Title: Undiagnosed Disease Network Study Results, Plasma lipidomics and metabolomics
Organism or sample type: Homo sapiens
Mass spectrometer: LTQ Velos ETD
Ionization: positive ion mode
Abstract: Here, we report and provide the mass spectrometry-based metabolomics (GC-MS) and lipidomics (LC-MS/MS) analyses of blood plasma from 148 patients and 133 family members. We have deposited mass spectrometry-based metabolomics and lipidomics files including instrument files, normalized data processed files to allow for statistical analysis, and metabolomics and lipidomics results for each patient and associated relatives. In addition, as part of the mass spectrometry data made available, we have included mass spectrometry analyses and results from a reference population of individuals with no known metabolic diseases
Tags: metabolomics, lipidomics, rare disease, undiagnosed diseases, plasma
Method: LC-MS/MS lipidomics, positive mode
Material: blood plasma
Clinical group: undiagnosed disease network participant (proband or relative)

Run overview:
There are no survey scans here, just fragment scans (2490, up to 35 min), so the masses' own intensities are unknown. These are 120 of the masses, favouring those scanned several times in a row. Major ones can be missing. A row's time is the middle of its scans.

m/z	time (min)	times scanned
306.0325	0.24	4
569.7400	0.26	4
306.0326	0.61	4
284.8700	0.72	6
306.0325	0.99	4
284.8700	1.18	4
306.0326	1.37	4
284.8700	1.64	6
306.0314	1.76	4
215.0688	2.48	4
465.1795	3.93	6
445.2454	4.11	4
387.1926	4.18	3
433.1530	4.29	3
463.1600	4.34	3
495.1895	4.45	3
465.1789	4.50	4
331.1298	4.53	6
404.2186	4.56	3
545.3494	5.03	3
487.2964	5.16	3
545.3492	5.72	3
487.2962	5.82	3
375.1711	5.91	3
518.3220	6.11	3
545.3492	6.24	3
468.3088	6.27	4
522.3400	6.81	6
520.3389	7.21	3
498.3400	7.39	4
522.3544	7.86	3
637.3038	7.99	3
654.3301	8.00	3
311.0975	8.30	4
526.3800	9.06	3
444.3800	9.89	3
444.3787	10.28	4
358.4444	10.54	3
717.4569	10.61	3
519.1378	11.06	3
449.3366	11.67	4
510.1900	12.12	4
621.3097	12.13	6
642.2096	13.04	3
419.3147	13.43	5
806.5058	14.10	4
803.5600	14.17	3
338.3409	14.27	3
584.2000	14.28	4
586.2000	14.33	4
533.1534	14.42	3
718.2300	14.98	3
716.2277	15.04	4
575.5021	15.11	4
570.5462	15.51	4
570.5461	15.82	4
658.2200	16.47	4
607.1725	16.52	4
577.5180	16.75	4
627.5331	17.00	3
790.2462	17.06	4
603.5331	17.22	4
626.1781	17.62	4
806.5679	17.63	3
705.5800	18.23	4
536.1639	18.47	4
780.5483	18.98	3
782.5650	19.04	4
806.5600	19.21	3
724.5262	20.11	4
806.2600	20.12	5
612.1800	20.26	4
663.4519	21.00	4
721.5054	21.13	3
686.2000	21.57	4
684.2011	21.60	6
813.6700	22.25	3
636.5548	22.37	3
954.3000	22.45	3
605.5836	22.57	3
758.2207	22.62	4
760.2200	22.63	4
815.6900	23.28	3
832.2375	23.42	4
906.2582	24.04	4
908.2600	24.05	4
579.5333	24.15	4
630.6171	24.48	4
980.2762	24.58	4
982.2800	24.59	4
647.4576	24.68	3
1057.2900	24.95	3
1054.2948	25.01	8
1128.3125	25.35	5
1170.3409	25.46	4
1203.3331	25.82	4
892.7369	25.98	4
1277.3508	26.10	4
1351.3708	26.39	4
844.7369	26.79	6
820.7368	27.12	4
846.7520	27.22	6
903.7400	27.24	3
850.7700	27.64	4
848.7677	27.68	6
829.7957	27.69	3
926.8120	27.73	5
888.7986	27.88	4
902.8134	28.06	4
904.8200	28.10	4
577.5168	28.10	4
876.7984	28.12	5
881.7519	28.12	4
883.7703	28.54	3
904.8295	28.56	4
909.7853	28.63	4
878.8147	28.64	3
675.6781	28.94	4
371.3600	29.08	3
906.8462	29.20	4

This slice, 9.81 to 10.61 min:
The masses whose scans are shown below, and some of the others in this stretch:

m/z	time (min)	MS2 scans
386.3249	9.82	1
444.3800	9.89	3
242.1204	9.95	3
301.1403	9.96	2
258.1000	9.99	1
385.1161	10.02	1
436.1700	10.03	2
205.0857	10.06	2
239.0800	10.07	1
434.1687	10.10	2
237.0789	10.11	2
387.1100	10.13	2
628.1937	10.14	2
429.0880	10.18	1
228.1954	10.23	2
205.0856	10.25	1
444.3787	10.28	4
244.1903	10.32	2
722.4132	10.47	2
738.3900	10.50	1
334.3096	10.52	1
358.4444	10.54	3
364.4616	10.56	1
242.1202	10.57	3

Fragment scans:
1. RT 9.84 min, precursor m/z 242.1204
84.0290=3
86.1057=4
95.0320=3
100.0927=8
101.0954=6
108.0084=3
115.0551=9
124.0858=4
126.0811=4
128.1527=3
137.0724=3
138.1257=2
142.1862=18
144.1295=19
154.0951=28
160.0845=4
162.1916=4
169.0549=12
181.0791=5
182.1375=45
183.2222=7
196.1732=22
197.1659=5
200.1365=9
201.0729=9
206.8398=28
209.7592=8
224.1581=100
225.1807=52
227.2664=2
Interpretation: Tentative composition C12H20NO2S+. A better scan would help confirm this. Much of the strong signal is not assigned to this ion.

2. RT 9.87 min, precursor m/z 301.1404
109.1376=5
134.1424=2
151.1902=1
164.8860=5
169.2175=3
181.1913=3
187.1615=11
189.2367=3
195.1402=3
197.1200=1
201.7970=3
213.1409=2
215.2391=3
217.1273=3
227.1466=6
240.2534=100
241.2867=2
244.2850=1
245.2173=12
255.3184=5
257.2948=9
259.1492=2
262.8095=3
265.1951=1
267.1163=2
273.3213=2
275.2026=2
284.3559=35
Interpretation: Tentative composition C16H22NaO4+. A better scan would help confirm this.

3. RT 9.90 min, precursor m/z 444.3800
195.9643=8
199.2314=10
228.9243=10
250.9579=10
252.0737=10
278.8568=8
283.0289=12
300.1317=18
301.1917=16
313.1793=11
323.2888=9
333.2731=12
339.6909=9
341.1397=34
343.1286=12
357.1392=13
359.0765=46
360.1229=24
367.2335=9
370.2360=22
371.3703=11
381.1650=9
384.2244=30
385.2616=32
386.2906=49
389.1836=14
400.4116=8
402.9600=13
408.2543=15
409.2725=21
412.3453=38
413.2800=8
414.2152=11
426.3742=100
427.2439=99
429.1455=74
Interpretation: Tentative composition C24H50N3O4+. A better scan would help confirm this. Much of the strong signal is not assigned to this ion.

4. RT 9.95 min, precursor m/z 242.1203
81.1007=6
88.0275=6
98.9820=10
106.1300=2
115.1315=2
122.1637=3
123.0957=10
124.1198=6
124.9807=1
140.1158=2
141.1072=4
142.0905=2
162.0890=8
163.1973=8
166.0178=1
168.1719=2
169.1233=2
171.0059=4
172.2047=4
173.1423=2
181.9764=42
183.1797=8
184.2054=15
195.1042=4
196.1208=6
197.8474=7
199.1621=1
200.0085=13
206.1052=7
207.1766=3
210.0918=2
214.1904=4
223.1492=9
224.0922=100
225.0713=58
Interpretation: Tentative composition C12H20NO2S+. A better scan would help confirm this. Much of the strong signal is not assigned to this ion.

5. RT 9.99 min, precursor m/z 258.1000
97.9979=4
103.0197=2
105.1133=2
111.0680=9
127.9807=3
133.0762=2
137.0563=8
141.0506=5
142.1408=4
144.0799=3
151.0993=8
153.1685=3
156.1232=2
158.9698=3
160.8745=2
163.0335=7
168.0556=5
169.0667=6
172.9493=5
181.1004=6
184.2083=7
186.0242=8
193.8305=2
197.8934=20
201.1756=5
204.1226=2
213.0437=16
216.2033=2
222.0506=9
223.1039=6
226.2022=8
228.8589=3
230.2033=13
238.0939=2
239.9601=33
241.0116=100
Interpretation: Neutral losses: C2H7N to 213.0437. Small ions: 168.0556 C10H6N3+.

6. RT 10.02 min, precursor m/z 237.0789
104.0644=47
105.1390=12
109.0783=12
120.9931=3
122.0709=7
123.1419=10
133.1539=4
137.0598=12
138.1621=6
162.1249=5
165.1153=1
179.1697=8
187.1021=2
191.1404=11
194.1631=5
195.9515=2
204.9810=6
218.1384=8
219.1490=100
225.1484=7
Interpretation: Small ions: 122.0709 C6H8N3+.

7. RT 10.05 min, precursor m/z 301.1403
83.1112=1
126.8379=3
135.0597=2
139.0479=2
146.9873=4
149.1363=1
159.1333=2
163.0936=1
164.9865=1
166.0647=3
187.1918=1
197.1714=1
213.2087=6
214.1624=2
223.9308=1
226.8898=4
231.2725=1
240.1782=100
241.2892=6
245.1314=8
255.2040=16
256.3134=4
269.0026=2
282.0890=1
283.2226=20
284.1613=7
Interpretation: Tentative composition C16H22NaO4+. A better scan would help confirm this.

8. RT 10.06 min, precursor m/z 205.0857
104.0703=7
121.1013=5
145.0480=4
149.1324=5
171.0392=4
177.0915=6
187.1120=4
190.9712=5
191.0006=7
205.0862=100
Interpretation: Tentative composition C12H13O3+. A better scan would help confirm this.

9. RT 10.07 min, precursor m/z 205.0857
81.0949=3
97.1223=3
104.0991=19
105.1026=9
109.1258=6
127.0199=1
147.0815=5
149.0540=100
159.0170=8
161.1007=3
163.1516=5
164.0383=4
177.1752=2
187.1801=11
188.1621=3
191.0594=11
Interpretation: Tentative composition C12H13O3+. A better scan would help confirm this. Much of the strong signal is not assigned to this ion.

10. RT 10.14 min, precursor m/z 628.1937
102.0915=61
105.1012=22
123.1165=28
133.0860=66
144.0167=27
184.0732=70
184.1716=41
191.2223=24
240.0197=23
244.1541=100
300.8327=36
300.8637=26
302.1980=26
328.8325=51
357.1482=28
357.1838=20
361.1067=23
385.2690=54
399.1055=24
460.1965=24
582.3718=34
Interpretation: Reads as siloxane background ion. A better scan would help confirm this. (p = 0.93)

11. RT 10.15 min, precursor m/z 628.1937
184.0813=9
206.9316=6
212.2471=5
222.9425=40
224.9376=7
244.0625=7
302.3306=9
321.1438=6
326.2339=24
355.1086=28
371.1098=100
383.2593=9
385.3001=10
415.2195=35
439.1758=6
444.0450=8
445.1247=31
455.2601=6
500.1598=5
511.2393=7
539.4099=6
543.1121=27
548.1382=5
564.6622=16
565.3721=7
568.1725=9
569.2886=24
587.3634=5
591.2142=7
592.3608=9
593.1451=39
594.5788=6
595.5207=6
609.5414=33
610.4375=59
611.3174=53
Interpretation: Reads as siloxane background ion. A better scan would help confirm this. (p = 0.93)

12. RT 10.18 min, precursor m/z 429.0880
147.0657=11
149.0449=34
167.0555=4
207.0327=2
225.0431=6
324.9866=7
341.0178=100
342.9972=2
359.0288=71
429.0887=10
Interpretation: Reads as siloxane background ion. (p = 0.95)

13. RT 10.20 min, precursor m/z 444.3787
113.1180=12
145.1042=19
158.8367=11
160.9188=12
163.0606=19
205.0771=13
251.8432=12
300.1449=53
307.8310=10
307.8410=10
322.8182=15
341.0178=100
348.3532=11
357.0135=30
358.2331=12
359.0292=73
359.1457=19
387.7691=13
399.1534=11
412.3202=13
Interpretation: Reads as siloxane background ion. A better scan would help confirm this. (p = 0.93)

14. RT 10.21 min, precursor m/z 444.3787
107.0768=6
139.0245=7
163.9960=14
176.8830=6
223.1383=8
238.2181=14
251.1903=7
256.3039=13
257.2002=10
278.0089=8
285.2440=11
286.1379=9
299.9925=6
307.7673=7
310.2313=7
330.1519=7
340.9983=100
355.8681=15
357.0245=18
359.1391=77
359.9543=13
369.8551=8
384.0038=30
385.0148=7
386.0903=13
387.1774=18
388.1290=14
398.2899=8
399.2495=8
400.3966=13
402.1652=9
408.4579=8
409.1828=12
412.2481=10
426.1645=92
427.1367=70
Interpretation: Reads as siloxane background ion. A better scan would help confirm this. (p = 0.93)

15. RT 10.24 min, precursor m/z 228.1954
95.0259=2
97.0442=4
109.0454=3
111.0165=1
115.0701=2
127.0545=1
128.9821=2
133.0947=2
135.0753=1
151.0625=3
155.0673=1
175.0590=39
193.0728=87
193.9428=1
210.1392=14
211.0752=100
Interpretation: Tentative composition C13H26NO2+. A better scan would help confirm this. Much of the strong signal is not assigned to this ion.

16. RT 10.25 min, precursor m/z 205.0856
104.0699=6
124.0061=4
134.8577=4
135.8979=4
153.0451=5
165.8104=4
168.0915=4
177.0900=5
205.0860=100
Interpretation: Tentative composition C12H13O3+. A better scan would help confirm this.

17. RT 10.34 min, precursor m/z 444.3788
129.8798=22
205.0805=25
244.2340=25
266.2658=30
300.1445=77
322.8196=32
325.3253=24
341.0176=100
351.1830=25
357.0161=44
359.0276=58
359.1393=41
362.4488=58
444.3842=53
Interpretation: Reads as siloxane background ion. A better scan would help confirm this. (p = 0.93)

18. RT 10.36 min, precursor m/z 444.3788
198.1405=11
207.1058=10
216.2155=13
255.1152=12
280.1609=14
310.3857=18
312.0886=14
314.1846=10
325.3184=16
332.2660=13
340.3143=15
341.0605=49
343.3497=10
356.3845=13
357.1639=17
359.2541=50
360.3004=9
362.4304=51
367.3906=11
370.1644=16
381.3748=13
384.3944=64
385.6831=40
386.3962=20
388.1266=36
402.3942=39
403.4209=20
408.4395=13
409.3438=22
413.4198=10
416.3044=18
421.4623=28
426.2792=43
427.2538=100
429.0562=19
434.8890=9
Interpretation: Reads as siloxane background ion. A better scan would help confirm this. (p = 0.93)

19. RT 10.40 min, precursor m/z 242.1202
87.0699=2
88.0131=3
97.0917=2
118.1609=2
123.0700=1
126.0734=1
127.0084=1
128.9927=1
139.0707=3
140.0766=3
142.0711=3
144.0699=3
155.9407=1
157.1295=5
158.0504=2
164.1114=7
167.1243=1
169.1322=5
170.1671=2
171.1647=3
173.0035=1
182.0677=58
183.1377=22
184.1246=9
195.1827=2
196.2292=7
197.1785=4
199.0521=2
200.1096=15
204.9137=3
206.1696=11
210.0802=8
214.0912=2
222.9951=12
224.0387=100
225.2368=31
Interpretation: Tentative composition C12H20NO2S+. A better scan would help confirm this. Much of the strong signal is not assigned to this ion.

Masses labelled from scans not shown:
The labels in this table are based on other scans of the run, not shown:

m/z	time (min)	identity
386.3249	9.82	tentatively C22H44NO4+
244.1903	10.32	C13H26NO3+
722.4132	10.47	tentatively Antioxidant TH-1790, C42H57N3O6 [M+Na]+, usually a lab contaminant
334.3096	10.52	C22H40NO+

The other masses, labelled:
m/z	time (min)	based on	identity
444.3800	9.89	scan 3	tentatively C24H50N3O4+ (the spectrum may be mixed)
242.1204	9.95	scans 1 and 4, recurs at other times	tentatively C12H20NO2S+ (the spectrum may be mixed) (perhaps background, or a peak's tail)
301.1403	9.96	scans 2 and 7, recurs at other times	tentatively C16H22NaO4+ (perhaps background, or a peak's tail)
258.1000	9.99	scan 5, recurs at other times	not assigned (perhaps background, or a peak's tail)
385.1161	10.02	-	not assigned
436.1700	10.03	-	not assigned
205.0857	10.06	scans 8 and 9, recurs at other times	tentatively C12H13O3+ (perhaps background, or a peak's tail)
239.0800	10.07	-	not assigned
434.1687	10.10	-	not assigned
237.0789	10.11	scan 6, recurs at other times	not assigned (perhaps background, or a peak's tail)
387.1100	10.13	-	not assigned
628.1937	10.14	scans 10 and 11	probably a siloxane background ion
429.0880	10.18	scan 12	probably a siloxane background ion
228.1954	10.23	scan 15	tentatively C13H26NO2+ (the spectrum may be mixed)
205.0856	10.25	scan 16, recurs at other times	tentatively C12H13O3+ (perhaps background, or a peak's tail)
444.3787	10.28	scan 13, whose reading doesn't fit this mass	not assigned
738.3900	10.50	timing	probably [M+K]+ of the molecule that gives 722.4132 (tentatively Antioxidant TH-1790), usually a lab contaminant
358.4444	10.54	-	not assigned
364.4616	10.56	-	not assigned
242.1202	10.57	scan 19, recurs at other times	tentatively C12H20NO2S+ (the spectrum may be mixed) (perhaps background, or a peak's tail)

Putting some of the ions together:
- At 10.47 min, 2 masses probably come from one molecule, tentatively Antioxidant TH-1790 (C42H57N3O6), usually a lab contaminant: 722.4132 [M+Na]+ and 738.3900 [M+K]+.